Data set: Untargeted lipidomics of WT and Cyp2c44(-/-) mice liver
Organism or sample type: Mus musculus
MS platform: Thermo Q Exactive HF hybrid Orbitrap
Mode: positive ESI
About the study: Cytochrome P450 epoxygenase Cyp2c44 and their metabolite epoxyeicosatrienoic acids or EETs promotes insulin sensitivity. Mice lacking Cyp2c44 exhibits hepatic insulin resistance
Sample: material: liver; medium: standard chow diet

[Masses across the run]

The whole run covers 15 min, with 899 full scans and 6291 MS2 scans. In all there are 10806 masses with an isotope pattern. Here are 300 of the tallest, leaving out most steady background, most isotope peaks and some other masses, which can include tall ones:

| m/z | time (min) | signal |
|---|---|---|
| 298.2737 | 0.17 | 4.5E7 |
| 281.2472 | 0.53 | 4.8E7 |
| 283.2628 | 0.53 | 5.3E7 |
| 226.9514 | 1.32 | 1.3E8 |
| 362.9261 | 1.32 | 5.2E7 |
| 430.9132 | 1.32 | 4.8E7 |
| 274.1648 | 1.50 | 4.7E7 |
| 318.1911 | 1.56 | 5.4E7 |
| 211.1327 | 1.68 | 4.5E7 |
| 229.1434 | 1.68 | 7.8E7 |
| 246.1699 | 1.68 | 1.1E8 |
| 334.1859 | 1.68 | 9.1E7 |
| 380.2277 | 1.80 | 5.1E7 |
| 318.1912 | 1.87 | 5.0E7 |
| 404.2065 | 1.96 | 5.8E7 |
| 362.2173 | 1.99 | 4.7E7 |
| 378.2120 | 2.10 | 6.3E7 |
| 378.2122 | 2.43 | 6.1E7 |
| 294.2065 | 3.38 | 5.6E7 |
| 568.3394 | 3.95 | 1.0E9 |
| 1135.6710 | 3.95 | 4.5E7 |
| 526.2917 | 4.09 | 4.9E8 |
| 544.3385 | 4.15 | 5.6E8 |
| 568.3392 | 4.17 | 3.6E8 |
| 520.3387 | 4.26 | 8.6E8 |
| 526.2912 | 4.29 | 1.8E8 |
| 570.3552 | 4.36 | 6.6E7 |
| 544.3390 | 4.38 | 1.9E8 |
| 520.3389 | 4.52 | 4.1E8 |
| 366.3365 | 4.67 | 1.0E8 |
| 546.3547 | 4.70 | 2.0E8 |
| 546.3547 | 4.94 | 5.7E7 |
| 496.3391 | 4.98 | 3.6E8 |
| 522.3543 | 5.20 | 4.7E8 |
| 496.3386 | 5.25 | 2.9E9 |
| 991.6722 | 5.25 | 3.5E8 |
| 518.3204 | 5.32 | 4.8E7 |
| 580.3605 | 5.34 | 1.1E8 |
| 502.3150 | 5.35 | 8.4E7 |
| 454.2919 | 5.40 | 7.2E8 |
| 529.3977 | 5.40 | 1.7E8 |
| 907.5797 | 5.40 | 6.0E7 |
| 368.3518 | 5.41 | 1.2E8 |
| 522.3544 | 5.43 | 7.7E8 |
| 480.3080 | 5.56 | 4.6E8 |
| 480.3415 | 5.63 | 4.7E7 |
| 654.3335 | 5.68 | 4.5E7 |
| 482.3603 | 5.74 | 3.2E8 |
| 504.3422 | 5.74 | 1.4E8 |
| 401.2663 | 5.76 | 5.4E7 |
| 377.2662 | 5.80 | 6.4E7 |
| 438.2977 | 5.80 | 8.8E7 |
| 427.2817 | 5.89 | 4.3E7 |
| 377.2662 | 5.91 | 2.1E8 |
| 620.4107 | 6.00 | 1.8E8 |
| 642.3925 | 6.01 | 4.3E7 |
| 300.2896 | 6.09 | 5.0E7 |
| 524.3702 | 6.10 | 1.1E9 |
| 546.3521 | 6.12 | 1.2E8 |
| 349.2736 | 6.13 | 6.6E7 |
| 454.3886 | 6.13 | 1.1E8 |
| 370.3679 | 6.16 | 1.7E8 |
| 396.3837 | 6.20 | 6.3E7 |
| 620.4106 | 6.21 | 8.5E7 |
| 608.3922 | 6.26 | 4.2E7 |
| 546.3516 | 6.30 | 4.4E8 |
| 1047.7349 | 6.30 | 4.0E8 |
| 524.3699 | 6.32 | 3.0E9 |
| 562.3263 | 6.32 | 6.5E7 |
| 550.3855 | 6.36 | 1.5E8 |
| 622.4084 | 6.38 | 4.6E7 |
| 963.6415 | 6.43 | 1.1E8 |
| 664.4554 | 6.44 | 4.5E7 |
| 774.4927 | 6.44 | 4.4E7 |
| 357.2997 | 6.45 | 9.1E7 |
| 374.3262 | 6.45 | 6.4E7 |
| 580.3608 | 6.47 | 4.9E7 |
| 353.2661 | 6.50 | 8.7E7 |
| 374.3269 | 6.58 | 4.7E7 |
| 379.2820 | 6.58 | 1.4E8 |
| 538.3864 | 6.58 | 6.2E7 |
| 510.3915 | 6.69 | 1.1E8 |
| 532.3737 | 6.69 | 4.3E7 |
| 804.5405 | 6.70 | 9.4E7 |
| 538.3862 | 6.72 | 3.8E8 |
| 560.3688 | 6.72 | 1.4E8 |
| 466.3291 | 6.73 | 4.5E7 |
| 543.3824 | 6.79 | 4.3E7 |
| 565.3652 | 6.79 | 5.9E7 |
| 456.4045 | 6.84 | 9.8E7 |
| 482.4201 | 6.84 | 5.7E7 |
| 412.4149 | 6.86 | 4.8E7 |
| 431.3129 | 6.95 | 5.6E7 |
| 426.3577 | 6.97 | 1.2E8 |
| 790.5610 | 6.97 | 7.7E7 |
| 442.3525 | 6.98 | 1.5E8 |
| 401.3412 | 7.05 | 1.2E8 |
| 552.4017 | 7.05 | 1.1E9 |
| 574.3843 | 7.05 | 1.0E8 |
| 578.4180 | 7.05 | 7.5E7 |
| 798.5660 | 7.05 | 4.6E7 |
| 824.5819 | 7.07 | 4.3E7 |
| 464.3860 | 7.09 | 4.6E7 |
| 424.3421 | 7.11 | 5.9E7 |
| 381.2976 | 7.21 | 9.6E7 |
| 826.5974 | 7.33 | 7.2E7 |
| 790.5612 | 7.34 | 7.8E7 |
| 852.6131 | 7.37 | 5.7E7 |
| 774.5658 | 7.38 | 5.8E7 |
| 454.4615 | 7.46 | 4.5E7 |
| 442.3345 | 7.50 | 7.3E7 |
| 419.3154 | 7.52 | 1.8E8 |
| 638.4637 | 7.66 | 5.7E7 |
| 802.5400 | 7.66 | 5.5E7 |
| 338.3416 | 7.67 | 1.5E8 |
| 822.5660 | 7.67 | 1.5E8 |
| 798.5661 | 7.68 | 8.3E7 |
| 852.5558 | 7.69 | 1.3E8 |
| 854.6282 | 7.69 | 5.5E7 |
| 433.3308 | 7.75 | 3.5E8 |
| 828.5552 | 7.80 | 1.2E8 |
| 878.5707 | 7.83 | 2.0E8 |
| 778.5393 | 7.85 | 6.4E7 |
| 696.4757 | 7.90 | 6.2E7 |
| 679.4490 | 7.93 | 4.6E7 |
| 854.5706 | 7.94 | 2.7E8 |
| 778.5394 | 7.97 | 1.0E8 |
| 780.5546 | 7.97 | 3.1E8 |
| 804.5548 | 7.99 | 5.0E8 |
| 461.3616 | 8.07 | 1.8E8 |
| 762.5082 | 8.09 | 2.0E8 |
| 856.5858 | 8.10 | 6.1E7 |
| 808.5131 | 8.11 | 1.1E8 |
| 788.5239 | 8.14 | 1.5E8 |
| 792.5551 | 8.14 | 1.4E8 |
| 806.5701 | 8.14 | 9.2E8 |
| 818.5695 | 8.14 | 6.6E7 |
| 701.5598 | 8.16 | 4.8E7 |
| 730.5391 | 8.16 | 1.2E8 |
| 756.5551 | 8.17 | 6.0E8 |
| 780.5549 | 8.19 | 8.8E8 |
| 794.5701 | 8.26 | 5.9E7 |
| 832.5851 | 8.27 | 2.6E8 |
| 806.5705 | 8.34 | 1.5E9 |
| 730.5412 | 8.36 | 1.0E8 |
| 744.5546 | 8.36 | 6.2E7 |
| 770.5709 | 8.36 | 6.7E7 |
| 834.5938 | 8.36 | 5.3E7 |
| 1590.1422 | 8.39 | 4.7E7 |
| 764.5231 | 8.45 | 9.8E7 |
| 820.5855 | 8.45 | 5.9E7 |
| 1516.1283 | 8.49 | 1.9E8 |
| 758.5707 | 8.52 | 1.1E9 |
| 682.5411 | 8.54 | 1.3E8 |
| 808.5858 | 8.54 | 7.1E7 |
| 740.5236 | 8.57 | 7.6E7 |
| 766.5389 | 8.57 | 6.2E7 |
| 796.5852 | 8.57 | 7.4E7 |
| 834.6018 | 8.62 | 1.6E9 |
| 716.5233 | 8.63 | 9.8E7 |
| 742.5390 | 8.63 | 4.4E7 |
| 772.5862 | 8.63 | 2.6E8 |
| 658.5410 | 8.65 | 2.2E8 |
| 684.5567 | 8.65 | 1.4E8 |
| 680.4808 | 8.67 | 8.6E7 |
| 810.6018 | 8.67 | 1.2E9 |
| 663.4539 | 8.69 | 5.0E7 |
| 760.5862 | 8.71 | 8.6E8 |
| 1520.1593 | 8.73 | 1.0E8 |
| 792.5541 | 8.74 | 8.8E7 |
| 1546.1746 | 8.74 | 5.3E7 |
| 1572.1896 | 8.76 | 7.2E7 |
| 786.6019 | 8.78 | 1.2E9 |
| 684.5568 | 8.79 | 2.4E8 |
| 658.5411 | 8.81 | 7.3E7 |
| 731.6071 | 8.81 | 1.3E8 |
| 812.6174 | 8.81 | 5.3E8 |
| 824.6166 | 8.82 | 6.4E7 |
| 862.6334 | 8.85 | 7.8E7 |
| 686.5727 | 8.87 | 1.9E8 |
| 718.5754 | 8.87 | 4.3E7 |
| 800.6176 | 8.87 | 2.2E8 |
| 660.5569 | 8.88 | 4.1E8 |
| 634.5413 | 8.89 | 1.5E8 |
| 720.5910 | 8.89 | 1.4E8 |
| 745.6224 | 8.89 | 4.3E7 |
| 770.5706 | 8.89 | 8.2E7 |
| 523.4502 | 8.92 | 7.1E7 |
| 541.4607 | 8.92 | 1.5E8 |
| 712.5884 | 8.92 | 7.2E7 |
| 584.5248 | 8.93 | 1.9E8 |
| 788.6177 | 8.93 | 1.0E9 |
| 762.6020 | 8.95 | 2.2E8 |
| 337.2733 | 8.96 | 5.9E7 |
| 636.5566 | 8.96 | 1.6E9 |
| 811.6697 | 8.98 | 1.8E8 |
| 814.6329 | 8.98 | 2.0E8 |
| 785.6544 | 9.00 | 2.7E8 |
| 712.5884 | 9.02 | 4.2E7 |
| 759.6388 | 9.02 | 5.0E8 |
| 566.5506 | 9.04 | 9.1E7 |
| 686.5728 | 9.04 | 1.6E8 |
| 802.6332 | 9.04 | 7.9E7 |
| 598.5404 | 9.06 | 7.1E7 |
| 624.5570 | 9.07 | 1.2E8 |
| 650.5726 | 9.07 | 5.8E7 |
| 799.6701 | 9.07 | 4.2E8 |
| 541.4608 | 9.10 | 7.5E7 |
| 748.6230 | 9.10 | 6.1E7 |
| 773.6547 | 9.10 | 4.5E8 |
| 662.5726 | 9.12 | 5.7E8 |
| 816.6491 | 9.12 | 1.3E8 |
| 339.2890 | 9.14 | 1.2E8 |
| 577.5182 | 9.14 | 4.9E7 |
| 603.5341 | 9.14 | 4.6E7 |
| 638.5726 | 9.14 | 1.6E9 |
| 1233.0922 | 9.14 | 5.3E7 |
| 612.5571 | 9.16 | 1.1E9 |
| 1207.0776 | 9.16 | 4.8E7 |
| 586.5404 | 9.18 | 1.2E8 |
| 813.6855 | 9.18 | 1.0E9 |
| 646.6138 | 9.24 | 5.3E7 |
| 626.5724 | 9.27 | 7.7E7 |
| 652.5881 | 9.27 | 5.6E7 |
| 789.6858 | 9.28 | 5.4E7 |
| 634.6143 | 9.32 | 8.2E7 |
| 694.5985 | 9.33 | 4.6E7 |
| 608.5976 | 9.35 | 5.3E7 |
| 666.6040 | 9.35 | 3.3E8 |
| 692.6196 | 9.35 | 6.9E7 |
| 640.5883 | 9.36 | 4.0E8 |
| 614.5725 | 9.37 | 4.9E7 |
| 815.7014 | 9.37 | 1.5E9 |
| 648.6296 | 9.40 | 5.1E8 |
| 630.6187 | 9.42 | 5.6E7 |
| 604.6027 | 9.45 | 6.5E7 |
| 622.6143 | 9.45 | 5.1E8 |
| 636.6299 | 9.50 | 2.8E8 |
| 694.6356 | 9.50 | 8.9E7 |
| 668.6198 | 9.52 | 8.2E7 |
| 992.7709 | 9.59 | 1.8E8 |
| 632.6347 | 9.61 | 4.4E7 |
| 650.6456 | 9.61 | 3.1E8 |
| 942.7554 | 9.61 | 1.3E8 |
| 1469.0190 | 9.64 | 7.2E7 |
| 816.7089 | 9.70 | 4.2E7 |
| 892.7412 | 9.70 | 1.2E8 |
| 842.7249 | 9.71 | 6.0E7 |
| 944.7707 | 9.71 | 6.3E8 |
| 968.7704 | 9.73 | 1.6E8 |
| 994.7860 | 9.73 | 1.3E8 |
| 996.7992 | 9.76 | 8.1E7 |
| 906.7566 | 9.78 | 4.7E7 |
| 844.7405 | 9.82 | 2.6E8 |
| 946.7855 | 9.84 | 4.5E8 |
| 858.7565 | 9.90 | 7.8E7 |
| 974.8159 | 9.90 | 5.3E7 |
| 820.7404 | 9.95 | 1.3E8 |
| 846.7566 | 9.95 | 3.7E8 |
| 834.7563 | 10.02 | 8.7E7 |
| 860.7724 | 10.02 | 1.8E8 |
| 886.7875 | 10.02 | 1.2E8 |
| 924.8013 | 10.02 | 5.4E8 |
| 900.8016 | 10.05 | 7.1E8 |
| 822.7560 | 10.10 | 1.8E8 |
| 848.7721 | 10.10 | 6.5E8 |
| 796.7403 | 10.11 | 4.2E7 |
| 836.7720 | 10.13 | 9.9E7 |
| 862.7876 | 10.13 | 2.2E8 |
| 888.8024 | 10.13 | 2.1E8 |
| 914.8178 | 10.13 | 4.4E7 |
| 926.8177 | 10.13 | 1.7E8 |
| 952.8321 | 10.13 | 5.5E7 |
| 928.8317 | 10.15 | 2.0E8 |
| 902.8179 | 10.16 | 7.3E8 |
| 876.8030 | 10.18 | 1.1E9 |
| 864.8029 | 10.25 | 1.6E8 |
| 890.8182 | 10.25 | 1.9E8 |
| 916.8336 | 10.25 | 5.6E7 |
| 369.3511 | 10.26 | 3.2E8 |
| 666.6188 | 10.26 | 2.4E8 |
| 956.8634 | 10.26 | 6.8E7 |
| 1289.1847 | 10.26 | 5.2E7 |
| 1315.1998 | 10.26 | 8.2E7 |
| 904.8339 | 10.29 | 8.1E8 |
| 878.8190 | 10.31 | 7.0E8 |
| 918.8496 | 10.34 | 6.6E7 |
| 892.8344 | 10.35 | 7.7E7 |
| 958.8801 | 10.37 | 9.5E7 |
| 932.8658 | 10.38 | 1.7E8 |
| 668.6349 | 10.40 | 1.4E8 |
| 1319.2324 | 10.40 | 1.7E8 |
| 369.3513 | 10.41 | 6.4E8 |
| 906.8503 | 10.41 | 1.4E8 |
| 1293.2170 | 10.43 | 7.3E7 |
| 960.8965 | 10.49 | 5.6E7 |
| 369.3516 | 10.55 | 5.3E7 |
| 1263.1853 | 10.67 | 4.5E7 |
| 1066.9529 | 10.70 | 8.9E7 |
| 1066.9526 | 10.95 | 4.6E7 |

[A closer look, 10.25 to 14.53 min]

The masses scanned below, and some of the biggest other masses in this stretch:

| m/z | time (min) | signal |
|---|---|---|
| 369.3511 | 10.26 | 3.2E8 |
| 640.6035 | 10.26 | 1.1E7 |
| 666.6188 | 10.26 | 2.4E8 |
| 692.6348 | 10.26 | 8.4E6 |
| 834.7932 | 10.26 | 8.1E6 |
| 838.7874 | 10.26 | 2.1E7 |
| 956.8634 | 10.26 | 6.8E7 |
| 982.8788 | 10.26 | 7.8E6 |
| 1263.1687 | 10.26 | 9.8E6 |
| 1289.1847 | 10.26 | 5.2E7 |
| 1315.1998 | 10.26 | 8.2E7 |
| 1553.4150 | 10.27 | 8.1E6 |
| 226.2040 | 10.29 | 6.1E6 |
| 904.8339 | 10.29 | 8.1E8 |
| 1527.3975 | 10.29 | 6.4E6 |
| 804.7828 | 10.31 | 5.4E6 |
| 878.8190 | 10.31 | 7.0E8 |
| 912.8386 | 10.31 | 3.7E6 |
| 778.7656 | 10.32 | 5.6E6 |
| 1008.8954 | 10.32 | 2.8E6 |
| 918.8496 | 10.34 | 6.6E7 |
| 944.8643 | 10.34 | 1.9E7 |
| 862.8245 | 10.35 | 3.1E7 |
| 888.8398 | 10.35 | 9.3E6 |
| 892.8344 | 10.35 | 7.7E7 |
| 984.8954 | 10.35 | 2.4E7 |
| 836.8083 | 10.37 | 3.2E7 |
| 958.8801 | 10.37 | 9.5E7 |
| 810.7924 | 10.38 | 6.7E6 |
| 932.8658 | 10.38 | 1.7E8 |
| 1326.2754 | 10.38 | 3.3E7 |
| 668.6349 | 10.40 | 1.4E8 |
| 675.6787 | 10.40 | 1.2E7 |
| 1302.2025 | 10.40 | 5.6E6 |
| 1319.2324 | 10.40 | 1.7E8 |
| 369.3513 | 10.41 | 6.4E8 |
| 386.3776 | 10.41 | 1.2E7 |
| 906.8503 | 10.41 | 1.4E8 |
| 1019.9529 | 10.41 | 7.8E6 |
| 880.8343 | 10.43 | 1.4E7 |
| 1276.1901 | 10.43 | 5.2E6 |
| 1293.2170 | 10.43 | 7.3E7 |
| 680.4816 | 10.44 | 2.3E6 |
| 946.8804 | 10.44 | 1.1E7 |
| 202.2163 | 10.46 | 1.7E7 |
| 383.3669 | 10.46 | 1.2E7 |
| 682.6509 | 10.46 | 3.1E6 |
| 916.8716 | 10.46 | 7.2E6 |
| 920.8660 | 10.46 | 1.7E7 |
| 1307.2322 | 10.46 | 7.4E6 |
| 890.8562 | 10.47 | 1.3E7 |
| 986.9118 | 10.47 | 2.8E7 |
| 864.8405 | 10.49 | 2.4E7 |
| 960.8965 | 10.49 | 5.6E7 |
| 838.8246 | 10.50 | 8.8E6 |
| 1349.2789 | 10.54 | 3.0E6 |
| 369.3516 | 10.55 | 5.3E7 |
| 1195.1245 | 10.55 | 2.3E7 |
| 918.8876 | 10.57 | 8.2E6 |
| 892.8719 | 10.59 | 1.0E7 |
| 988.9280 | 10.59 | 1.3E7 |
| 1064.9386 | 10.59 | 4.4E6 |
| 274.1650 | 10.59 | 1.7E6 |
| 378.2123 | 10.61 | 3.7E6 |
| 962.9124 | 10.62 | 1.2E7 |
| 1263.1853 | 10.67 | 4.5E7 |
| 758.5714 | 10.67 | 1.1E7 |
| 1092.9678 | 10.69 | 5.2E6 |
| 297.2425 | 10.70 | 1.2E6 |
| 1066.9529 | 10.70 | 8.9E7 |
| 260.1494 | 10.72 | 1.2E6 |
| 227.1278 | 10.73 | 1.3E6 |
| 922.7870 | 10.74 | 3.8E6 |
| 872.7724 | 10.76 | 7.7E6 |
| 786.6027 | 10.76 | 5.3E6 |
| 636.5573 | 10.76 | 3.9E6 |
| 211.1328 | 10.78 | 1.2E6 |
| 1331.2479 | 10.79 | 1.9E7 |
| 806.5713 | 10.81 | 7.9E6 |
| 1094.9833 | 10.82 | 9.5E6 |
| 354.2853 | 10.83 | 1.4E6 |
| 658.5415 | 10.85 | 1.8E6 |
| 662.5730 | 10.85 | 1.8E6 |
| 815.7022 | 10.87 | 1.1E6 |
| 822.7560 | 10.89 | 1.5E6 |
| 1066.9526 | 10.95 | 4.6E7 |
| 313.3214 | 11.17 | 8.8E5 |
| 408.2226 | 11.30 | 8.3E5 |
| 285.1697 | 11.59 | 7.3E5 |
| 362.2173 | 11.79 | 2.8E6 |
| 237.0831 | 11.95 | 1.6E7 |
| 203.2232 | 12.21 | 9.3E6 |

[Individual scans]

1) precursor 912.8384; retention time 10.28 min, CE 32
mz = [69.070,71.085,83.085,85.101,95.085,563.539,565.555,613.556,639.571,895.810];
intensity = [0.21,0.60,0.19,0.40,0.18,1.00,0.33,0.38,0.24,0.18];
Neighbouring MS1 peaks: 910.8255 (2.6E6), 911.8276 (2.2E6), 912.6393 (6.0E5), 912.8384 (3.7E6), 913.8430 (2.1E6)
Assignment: C59H110NO5+; most likely C59H106O5 as [M+NH4]+. No structure assigned. Confidence 0.92. Class: Glycerolipids. A better scan would help confirm this.
Assigned peaks:
69.070 = C5H9+
71.085 = C5H11+
83.085 = C6H11+
85.101 = C6H13+
95.085 = C7H11+
563.539 = C37H71O3+
565.555 = C37H73O3+
613.556 = C41H73O3+
639.571 = C43H75O3+
895.810 = C59H107O5+

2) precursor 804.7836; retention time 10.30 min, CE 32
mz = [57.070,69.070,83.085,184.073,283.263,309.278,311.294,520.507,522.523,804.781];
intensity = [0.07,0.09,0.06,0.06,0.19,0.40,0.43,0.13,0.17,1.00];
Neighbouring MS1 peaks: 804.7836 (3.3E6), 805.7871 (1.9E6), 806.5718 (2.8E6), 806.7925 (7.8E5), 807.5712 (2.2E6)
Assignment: Small ions: 83.085 C6H11+, 69.070 C5H9+, 57.070 C4H9+. No confident formula. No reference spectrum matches.

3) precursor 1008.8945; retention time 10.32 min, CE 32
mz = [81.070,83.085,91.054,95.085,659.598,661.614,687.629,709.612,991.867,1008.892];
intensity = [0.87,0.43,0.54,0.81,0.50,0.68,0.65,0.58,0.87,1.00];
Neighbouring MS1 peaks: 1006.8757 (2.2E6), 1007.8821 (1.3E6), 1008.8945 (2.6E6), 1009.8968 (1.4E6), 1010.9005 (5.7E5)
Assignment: Lipid: TG 62:6 (C65H114O6, [M+NH4]+).
Assigned peaks:
81.070 = C6H9+
83.085 = C6H11+
91.054 = C7H7+
95.085 = C7H11+
659.598 = C43H79O4+
661.614 = C43H81O4+
687.629 = C45H83O4+
709.612 = C47H81O4+
991.867 = C65H115O6+
1008.892 = C65H118NO6+ precursor

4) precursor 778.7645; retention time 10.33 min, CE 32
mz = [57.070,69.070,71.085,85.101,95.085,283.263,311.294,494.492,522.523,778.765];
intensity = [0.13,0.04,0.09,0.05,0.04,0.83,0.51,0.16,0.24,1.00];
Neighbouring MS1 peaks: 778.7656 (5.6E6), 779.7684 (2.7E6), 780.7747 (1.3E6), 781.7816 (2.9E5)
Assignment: Best ion formula, uncertain: C50H100NO4+. Confidence 0.76.
Assigned peaks:
57.070 = C4H9+
69.070 = C5H9+
71.085 = C5H11+
85.101 = C6H13+
95.085 = C7H11+
283.263 = C18H35O2+
311.294 = C20H39O2+
494.492 = C32H64NO2+
522.523 = C34H68NO2+
778.765 = C50H100NO4+ precursor

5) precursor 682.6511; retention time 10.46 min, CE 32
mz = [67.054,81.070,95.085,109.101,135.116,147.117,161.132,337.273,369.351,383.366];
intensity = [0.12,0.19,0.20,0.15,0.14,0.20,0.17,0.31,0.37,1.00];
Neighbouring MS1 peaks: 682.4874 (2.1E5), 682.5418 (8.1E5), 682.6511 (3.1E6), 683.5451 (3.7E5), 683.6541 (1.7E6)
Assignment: C46H84NO2+; most likely C46H80O2 as [M+NH4]+. No structure assigned. Confidence 0.95. Class: Steroids and steroid derivatives.
Assigned peaks:
67.054 = C5H7+
81.070 = C6H9+
95.085 = C7H11+
109.101 = C8H13+
135.116 = C10H15+
147.117 = C11H15+
161.132 = C12H17+
369.351 = C27H45+
383.366 = C28H47+

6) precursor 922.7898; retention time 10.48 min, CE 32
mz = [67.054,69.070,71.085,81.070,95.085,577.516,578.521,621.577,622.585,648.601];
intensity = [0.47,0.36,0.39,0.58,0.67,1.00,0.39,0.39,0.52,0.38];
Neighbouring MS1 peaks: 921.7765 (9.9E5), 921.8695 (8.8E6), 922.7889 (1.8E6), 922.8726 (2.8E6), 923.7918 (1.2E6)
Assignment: Best ion formula, uncertain: C59H104NO6+. Confidence 0.58. The spectrum may be mixed.
Assigned peaks:
67.054 = C5H7+
69.070 = C5H9+
71.085 = C5H11+
81.070 = C6H9+
95.085 = C7H11+
577.516 = C37H69O4+
621.577 = C40H77O4+

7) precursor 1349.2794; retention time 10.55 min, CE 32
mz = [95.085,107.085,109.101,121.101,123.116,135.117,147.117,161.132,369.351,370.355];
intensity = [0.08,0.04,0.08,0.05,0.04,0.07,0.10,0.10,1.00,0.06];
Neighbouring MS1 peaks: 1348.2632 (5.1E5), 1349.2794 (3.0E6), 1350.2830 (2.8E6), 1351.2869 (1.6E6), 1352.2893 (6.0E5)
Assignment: Small ions: 161.132 C12H17+, 147.117 C11H15+, 135.117 C10H15+, 109.101 C8H13+, 95.085 C7H11+. No confident formula. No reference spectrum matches.

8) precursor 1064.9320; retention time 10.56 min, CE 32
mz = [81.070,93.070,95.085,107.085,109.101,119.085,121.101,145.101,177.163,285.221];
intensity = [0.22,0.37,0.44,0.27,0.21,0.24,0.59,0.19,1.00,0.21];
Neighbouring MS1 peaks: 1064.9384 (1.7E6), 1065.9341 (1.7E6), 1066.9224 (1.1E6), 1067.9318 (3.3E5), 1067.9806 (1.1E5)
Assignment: Small ions: 145.101 C11H13+, 119.085 C9H11+, 109.101 C8H13+, 107.085 C8H11+, 95.085 C7H11+, 93.070 C7H9+, 81.070 C6H9+. No confident formula. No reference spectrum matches.

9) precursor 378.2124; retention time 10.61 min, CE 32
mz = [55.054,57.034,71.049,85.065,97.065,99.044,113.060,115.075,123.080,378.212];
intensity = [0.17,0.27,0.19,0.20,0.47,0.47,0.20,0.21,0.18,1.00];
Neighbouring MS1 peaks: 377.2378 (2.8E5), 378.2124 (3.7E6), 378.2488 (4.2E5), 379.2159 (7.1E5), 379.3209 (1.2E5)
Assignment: C17H32NO8+; most likely C17H28O8 as [M+NH4]+. No structure assigned. Confidence 0.76.
Assigned peaks:
55.054 = C4H7+
57.034 = C3H5O+
71.049 = C4H7O+
85.065 = C5H9O+
97.065 = C6H9O+
99.044 = C5H7O2+
113.060 = C6H9O2+
115.075 = C6H11O2+
378.212 = C17H32NO8+ precursor
Chance of each structure for C17H28O8 [M+NH4]+:
11% C(OCC(COCC1CO1)(COCC1CO1)COCC1CO1)C1CO1
89% other

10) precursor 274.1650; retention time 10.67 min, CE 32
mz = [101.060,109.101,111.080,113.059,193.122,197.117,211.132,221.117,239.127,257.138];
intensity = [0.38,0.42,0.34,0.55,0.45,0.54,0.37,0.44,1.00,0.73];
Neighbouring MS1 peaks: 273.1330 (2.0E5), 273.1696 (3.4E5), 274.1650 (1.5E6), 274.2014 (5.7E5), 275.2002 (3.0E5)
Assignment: Composition C13H24NO5+; not identified further. Confidence 1.00.
Assigned peaks:
101.060 = C5H9O2+
109.101 = C8H13+
111.080 = C7H11O+
113.059 = C6H9O2+
193.122 = C12H17O2+
197.117 = C11H17O3+
211.132 = C12H19O3+
221.117 = C13H17O3+
239.127 = C13H19O4+
257.138 = C13H21O5+

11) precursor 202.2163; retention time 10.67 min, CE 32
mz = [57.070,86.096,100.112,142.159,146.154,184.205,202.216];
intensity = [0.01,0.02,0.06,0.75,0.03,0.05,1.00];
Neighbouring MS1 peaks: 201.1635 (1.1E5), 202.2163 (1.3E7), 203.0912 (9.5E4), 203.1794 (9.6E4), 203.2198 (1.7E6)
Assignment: C12H28NO+; most likely C12H27NO as [M+H]+. No structure assigned. Confidence 0.96.
Assigned peaks:
100.112 = C6H14N+
142.159 = C9H20N+
184.205 = C12H26N+
202.216 = C12H28NO+ precursor
Chance of each structure for C12H27NO [M+H]+:
16% 4-(dibutylamino)butan-2-ol, CCCCN(CCCC)CCC(C)O (in silico)
84% other

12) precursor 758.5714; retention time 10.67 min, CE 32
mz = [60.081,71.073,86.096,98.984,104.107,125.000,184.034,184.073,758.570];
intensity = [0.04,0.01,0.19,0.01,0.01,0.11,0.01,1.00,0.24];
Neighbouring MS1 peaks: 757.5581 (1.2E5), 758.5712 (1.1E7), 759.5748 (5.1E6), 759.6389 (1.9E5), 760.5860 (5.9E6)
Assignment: PC 34:2, C42H80NO8P, [M+H]+; phosphatidylcholine by its class-specific fragments.
Assigned peaks:
60.081 = C3H10N+
86.096 = C5H12N+
125.000 = C2H6O4P+
184.073 = C5H15NO4P+
758.570 = C42H81NO8P+ precursor

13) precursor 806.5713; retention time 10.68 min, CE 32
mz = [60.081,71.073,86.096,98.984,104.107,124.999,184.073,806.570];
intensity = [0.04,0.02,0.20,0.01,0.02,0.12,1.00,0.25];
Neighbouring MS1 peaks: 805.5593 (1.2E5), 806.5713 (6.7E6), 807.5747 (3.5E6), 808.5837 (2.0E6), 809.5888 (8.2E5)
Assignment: Lipid: PC 38:6 (C46H80NO8P, [M+H]+).
Assigned peaks:
60.081 = C3H10N+
86.096 = C5H12N+
124.999 = C2H6O4P+
184.073 = C5H15NO4P+
806.570 = C46H81NO8P+ precursor

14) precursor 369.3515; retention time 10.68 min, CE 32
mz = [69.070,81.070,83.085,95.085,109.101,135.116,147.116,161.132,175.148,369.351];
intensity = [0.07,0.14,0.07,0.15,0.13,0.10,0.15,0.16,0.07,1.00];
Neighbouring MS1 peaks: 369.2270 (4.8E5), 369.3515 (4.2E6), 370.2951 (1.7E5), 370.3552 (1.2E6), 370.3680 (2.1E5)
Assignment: Composition C27H45+; not identified further. Confidence 1.00. Class: Steroids and steroid derivatives.
Assigned peaks:
69.070 = C5H9+
81.070 = C6H9+
83.085 = C6H11+
95.085 = C7H11+
109.101 = C8H13+
135.116 = C10H15+
147.116 = C11H15+
161.132 = C12H17+
175.148 = C13H19+
369.351 = C27H45+ precursor

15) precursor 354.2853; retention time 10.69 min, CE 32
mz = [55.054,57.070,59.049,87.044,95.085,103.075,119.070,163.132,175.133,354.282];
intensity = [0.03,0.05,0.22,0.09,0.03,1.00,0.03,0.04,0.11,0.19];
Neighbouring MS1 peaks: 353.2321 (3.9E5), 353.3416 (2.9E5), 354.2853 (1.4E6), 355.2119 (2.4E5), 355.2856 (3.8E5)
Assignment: C17H40NO6+; most likely C17H36O6 as [M+NH4]+. No structure assigned. Confidence 0.93. Class: Organooxygen compounds.
Assigned peaks:
57.070 = C4H9+
59.049 = C3H7O+
87.044 = C4H7O2+
103.075 = C5H11O2+
175.133 = C9H19O3+
354.282 = C17H40NO6+ precursor
Chance of each structure for C17H36O6 [M+NH4]+:
42% CCCCOCCOCCOCOCCOCCOCCCC
58% other

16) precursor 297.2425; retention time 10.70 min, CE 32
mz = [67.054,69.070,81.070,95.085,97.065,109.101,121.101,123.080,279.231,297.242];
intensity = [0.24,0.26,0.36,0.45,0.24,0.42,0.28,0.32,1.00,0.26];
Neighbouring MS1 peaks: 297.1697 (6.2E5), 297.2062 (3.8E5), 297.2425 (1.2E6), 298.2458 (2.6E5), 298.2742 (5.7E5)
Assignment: Composition C18H33O3+; not identified further. Confidence 1.00.
Assigned peaks:
67.054 = C5H7+
69.070 = C5H9+
81.070 = C6H9+
95.085 = C7H11+
97.065 = C6H9O+
109.101 = C8H13+
279.231 = C18H31O2+
297.242 = C18H33O3+ precursor

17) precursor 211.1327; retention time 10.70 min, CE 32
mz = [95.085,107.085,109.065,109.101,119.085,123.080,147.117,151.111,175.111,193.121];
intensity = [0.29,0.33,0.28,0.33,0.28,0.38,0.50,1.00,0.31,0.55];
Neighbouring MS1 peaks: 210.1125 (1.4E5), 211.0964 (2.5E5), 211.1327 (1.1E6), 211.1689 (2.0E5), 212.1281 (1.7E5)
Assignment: Composition C12H19O3+; not identified further. Confidence 1.00.
Assigned peaks:
95.085 = C7H11+
107.085 = C8H11+
109.065 = C7H9O+
109.101 = C8H13+
119.085 = C9H11+
147.117 = C11H15+
151.111 = C10H15O+
175.111 = C12H15O+
193.121 = C12H17O2+

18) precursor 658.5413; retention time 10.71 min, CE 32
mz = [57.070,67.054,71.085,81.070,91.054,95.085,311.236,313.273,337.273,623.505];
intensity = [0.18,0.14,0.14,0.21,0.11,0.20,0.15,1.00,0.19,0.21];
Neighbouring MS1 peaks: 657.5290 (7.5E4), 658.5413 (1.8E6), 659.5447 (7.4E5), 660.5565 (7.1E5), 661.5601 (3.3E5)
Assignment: C41H72NO5+; most likely C41H68O5 as [M+NH4]+. No structure assigned. Confidence 0.99. Class: Glycerolipids.
Assigned peaks:
57.070 = C4H9+
67.054 = C5H7+
71.085 = C5H11+
81.070 = C6H9+
91.054 = C7H7+
95.085 = C7H11+
311.236 = C22H31O+
313.273 = C19H37O3+
337.273 = C21H37O3+
623.505 = C41H67O4+

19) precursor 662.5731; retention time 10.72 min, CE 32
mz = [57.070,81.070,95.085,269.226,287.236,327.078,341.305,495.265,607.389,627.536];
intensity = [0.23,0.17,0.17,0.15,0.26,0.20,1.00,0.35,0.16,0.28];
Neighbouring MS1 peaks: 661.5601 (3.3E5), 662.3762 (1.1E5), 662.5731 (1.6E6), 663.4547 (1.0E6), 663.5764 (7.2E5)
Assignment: DG 18:0_20:4, C41H72O5, [M+NH4]+; diacylglycerol by its class-specific fragments. Double-bond positions are not determined.
Assigned peaks:
57.070 = C4H9+
81.070 = C6H9+
95.085 = C7H11+
269.226 = C20H29+
287.236 = C20H31O+
341.305 = C21H41O3+
627.536 = C41H71O4+

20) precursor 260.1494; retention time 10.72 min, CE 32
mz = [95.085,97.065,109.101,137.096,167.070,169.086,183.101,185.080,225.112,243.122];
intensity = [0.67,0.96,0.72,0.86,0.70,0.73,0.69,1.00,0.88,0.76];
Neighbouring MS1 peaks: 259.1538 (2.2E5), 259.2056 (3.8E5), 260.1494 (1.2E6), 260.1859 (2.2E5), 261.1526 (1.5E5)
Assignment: Composition C12H22NO5+; not identified further. Confidence 1.00.
Assigned peaks:
95.085 = C7H11+
97.065 = C6H9O+
109.101 = C8H13+
137.096 = C9H13O+
167.070 = C9H11O3+
169.086 = C9H13O3+
183.101 = C10H15O3+
185.080 = C9H13O4+
225.112 = C12H17O4+
243.122 = C12H19O5+

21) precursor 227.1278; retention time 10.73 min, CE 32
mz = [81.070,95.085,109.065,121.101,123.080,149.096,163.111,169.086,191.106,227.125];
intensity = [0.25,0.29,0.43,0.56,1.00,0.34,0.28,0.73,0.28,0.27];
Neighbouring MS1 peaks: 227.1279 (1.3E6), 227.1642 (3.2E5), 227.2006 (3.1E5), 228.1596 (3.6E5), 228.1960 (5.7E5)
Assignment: C12H19O4+; most likely C12H18O4 as [M+H]+. No structure assigned. Confidence 0.75.
Assigned peaks:
81.070 = C6H9+
95.085 = C7H11+
109.065 = C7H9O+
149.096 = C10H13O+
163.111 = C11H15O+
169.086 = C9H13O3+
191.106 = C12H15O2+
227.125 = C12H19O4+ precursor

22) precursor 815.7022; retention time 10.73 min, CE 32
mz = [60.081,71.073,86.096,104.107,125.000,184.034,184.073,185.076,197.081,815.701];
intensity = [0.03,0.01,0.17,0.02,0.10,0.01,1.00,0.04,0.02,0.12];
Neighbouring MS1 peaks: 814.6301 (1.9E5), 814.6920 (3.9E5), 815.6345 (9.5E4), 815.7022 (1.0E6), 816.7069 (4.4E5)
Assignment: [M+H]+ of SM 42:1;O2, C47H95N2O6P (rule-based lipid annotation). Only the total of carbons and double bonds is known.
Assigned peaks:
86.096 = C5H12N+
125.000 = C2H6O4P+
184.073 = C5H15NO4P+
815.701 = C47H96N2O6P+ precursor

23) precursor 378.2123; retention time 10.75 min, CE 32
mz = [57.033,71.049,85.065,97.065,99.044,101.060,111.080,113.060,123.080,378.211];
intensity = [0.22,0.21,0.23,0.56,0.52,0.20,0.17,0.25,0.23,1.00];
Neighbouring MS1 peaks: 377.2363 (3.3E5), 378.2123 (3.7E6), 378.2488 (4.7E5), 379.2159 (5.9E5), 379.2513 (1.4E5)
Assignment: Composition C17H32NO8+; not identified further. Confidence 0.91.
Assigned peaks:
57.033 = C3H5O+
71.049 = C4H7O+
85.065 = C5H9O+
97.065 = C6H9O+
99.044 = C5H7O2+
101.060 = C5H9O2+
111.080 = C7H11O+
113.060 = C6H9O2+
378.211 = C17H32NO8+ precursor

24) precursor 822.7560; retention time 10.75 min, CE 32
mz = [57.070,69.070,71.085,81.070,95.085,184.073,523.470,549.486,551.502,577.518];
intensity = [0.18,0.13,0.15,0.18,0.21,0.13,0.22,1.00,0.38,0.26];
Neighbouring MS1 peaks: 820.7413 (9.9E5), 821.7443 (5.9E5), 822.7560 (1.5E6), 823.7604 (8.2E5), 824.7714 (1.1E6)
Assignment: Level 3: TG 48:1 | C51H96O6 | [M+NH4]+.
Assigned peaks:
57.070 = C4H9+
69.070 = C5H9+
71.085 = C5H11+
81.070 = C6H9+
95.085 = C7H11+
523.470 = C33H63O4+
549.486 = C35H65O4+
551.502 = C35H67O4+
577.518 = C37H69O4+

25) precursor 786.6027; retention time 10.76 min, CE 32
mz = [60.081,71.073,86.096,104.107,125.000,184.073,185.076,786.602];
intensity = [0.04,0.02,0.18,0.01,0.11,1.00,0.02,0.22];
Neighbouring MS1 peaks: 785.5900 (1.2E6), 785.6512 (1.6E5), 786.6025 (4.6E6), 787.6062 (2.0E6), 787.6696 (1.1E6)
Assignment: phosphatidylcholine; PC 36:2; C44H84NO8P; [M+H]+. Sum composition; the individual chains are not resolved.
Assigned peaks:
60.081 = C3H10N+
86.096 = C5H12N+
125.000 = C2H6O4P+
184.073 = C5H15NO4P+
786.602 = C44H85NO8P+ precursor

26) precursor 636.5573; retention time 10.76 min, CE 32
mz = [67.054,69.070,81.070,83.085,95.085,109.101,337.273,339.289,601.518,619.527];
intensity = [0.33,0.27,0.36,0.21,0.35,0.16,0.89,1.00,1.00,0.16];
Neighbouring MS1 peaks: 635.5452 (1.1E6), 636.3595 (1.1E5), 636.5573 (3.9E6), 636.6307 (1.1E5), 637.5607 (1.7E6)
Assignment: [M+NH4]+ of DG 18:1_18:2, C39H70O5 (rule-based lipid annotation).
Assigned peaks:
67.054 = C5H7+
69.070 = C5H9+
81.070 = C6H9+
83.085 = C6H11+
95.085 = C7H11+
109.101 = C8H13+
337.273 = C21H37O3+
339.289 = C21H39O3+
601.518 = C39H69O4+
619.527 = C39H71O5+

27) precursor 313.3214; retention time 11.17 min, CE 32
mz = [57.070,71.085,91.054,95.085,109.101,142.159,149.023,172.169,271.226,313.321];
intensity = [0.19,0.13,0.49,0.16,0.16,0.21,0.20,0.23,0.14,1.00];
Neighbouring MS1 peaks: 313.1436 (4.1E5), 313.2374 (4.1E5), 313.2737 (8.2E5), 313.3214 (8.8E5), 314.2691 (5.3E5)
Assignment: Best ion formula, uncertain: C19H41N2O+. This spectrum alone may not be enough to confirm it. Confidence 0.75. The spectrum may be mixed.
Assigned peaks:
57.070 = C4H9+
71.085 = C5H11+
91.054 = C7H7+
95.085 = C7H11+
109.101 = C8H13+
142.159 = C9H20N+
172.169 = C10H22NO+
313.321 = C19H41N2O+ precursor
Chance of each structure for C19H40N2O [M+H]+:
45% N-[3-(dimethylamino)propyl]tetradecanamide, CCCCCCCCCCCCCC(=O)NCCCN(C)C
55% other

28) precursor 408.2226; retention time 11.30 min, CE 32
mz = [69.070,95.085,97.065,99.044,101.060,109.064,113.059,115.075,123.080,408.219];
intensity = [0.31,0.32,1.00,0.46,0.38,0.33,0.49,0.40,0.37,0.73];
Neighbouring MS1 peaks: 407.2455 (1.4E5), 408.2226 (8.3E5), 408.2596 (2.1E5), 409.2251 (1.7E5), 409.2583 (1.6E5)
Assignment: Tentative formulas, best first: C18H34NO9+ 0.74. If C18H34NO9+: assigned product ions: 115.075 C6H11O2+, 113.059 C6H9O2+, 109.064 C7H9O+, 101.060 C5H9O2+, 99.044 C5H7O2+, 97.065 C6H9O+, 95.085 C7H11+, 69.070 C5H9+. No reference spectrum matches.

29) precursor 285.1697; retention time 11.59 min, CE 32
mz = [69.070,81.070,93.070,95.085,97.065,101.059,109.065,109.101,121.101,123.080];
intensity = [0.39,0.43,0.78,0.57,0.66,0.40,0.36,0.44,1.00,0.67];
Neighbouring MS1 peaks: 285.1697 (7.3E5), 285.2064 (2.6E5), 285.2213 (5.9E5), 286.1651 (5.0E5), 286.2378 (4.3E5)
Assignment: C15H25O5+; most likely C15H24O5 as [M+H]+. No structure assigned. Confidence 0.73. The spectrum may be mixed.
Assigned peaks:
69.070 = C5H9+
81.070 = C6H9+
93.070 = C7H9+
95.085 = C7H11+
97.065 = C6H9O+
101.059 = C5H9O2+
109.065 = C7H9O+
109.101 = C8H13+

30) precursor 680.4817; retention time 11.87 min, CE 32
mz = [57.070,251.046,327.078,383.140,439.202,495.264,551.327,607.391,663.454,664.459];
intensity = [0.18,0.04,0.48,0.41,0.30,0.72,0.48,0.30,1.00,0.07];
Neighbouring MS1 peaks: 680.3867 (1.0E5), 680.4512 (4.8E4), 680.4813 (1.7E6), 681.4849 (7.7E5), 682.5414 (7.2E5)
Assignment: [M+NH4]+ of C42H63O4P; best candidate, uncertain: Tris(2,4-di-tert-butylphenyl)phosphate, CC(C)(C)c1ccc(OP(=O)(Oc2ccc(C(C)(C)C)cc2C(C)(C)C)Oc2ccc(C(C)(C)C)cc2C(C)(C)C)c(C(C)(C)C)c1. Confidence 0.54.
Assigned peaks:
57.070 = C4H9+
251.046 = C12H12O4P+
383.140 = C22H24O4P+
439.202 = C26H32O4P+
495.264 = C30H40O4P+
551.327 = C34H48O4P+
607.391 = C38H56O4P+
663.454 = C42H64O4P+
Chance of each structure for C42H63O4P [M+NH4]+:
54% Tris(2,4-di-tert-butylphenyl)phosphate, CC(C)(C)c1ccc(OP(=O)(Oc2ccc(C(C)(C)C)cc2C(C)(C)C)Oc2ccc(C(C)(C)C)cc2C(C)(C)C)c(C(C)(C)C)c1
46% other

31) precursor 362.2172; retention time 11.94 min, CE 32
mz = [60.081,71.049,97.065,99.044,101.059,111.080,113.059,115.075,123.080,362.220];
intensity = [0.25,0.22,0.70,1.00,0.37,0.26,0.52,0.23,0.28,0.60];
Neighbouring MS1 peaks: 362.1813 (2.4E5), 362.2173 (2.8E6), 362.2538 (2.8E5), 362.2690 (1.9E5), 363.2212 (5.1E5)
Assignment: Tentative formulas, best first: C17H32NO7+ 0.90. If C17H32NO7+: assigned product ions: 115.075 C6H11O2+, 113.059 C6H9O2+, 111.080 C7H11O+, 101.059 C5H9O2+, 99.044 C5H7O2+, 97.065 C6H9O+, 71.049 C4H7O+. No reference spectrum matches.

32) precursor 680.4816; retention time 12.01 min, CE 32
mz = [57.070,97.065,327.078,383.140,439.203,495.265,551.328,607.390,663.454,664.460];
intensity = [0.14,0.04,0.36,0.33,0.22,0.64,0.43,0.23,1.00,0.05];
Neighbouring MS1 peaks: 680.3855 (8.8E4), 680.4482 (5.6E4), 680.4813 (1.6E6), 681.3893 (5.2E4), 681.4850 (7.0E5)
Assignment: [M+NH4]+ of C42H63O4P; best candidate, uncertain: Tris(2,4-di-tert-butylphenyl)phosphate, CC(C)(C)c1ccc(OP(=O)(Oc2ccc(C(C)(C)C)cc2C(C)(C)C)Oc2ccc(C(C)(C)C)cc2C(C)(C)C)c(C(C)(C)C)c1. Confidence 0.54.
Assigned peaks:
57.070 = C4H9+
327.078 = C18H16O4P+
383.140 = C22H24O4P+
439.203 = C26H32O4P+
495.265 = C30H40O4P+
551.328 = C34H48O4P+
607.390 = C38H56O4P+
663.454 = C42H64O4P+
Chance of each structure for C42H63O4P [M+NH4]+:
54% Tris(2,4-di-tert-butylphenyl)phosphate, CC(C)(C)c1ccc(OP(=O)(Oc2ccc(C(C)(C)C)cc2C(C)(C)C)Oc2ccc(C(C)(C)C)cc2C(C)(C)C)c(C(C)(C)C)c1
46% other

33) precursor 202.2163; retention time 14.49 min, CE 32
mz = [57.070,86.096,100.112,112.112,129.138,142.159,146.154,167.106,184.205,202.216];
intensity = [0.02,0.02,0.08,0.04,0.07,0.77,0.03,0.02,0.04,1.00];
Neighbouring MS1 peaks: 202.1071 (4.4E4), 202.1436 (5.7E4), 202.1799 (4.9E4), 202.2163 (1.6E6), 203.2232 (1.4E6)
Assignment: C12H28NO+; most likely C12H27NO as [M+H]+. No structure assigned. Confidence 0.97. Class: Organonitrogen compounds.
Assigned peaks:
100.112 = C6H14N+
142.159 = C9H20N+
184.205 = C12H26N+
202.216 = C12H28NO+ precursor
Chance of each structure for C12H27NO [M+H]+:
16% 4-(dibutylamino)butan-2-ol, CCCCN(CCCC)CCC(C)O (in silico)
84% other

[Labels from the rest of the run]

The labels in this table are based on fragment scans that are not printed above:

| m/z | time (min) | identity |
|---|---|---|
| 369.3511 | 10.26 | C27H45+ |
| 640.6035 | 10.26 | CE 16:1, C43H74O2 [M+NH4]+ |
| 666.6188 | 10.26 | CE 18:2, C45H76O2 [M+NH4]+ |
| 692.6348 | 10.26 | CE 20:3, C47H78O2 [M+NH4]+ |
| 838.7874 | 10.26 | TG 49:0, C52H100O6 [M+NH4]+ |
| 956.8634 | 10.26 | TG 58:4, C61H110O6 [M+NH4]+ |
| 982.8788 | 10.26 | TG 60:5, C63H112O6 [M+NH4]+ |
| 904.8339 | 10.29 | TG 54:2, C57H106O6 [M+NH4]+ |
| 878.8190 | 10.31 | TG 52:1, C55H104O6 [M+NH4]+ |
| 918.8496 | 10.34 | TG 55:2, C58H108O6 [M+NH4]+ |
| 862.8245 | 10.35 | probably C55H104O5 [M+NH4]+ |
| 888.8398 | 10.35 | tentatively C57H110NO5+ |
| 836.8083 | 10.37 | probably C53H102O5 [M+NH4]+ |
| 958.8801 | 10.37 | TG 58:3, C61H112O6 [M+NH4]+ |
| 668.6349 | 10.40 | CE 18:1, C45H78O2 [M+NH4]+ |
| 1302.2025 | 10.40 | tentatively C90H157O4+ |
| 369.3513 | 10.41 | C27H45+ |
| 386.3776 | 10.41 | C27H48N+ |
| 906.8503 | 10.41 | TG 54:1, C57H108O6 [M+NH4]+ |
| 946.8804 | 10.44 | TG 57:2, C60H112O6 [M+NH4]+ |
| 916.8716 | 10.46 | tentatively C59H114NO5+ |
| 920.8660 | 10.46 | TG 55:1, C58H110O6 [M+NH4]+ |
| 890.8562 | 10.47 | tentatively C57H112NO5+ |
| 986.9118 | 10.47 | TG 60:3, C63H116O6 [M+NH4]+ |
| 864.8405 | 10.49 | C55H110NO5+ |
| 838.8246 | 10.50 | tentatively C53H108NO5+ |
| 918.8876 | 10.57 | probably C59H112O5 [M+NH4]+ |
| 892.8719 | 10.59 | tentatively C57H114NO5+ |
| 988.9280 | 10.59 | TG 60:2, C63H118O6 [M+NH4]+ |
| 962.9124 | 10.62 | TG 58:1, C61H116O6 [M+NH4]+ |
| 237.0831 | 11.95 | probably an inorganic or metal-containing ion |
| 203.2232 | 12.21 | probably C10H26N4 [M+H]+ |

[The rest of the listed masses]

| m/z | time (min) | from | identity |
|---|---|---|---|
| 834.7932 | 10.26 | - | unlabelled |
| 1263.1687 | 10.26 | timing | probably [2M+NH4]+ of the molecule that gives 640.6035 (CE 16:1) |
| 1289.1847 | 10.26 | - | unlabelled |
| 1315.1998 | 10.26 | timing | probably [2M+NH4]+ of the molecule that gives 666.6188 (CE 18:2) |
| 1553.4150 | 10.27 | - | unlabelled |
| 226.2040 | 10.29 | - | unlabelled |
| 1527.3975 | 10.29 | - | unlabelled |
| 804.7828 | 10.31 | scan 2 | unlabelled |
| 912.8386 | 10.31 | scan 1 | probably C59H106O5 [M+NH4]+ |
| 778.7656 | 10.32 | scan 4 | tentatively C50H100NO4+ |
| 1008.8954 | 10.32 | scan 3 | TG 62:6, C65H114O6 [M+NH4]+ |
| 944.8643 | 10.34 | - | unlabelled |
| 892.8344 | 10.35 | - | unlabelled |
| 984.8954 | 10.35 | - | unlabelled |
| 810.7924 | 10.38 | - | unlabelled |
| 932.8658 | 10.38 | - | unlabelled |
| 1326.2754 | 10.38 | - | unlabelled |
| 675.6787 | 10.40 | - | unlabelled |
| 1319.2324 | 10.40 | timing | probably [2M+NH4]+ of the molecule that gives 668.6349 (CE 18:1) |
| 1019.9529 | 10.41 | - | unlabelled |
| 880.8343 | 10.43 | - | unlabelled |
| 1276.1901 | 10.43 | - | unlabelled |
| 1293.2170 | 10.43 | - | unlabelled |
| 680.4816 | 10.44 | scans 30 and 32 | tentatively Tris(2,4-di-tert-butylphenyl)phosphate, C42H63O4P [M+NH4]+, usually a lab contaminant |
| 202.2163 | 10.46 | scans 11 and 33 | probably C12H27NO [M+H]+ |
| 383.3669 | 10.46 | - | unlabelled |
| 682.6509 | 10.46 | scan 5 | probably C46H80O2 [M+NH4]+ |
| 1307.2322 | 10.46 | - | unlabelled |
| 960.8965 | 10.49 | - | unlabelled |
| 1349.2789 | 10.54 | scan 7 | unlabelled |
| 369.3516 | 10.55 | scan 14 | C27H45+ |
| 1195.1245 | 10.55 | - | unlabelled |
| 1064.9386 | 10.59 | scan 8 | unlabelled |
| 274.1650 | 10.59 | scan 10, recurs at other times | C13H24NO5+ (perhaps background, or a peak's tail) |
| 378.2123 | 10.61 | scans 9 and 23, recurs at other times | probably C17H28O8 [M+NH4]+ (perhaps background, or a peak's tail) |
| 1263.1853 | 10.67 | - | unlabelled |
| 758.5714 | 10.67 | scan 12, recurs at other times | PC 34:2, C42H80NO8P [M+H]+ (perhaps background, or a peak's tail) |
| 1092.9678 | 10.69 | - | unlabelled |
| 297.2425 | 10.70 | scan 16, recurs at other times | C18H33O3+ (perhaps background, or a peak's tail) |
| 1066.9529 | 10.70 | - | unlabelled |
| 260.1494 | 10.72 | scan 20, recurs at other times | C12H22NO5+ (perhaps background, or a peak's tail) |
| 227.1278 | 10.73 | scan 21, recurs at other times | probably C12H18O4 [M+H]+ (perhaps background, or a peak's tail) |
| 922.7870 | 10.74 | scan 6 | tentatively C59H104NO6+ (the spectrum may be mixed) |
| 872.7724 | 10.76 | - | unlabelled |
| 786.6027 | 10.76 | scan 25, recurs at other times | PC 36:2, C44H84NO8P [M+H]+ (perhaps background, or a peak's tail) |
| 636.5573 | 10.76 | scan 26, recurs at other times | DG 18:1_18:2, C39H70O5 [M+NH4]+ (perhaps background, or a peak's tail) |
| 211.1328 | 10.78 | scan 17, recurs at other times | C12H19O3+ (perhaps background, or a peak's tail) |
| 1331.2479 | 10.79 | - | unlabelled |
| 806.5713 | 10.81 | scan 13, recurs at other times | PC 38:6, C46H80NO8P [M+H]+ (perhaps background, or a peak's tail) |
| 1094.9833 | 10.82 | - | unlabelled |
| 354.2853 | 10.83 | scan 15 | probably C17H36O6 [M+NH4]+ |
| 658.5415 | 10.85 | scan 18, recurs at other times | probably C41H68O5 [M+NH4]+ (perhaps background, or a peak's tail) |
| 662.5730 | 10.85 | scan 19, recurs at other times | DG 18:0_20:4, C41H72O5 [M+NH4]+ (perhaps background, or a peak's tail) |
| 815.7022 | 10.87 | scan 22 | SM 42:1;O2, C47H95N2O6P [M+H]+ |
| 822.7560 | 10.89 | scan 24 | TG 48:1, C51H96O6 [M+NH4]+ |
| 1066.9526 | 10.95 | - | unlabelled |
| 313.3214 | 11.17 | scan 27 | tentatively C19H41N2O+ (the spectrum may be mixed) |
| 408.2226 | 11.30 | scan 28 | unlabelled |
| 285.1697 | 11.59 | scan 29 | probably C15H24O5 [M+H]+ (the spectrum may be mixed) |
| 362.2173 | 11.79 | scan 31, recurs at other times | unlabelled (perhaps background, or a peak's tail) |

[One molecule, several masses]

- At 10.26 min, 2 masses probably come from one molecule, CE 18:2 (C45H76O2): 666.6188 [M+NH4]+ and 1315.1998 [2M+NH4]+.
- At 10.26 min, 2 masses probably come from one molecule, CE 16:1 (C43H74O2): 640.6035 [M+NH4]+ and 1263.1687 [2M+NH4]+.
- At 10.40 min, 2 masses probably come from one molecule, CE 18:1 (C45H78O2): 668.6349 [M+NH4]+ and 1319.2324 [2M+NH4]+.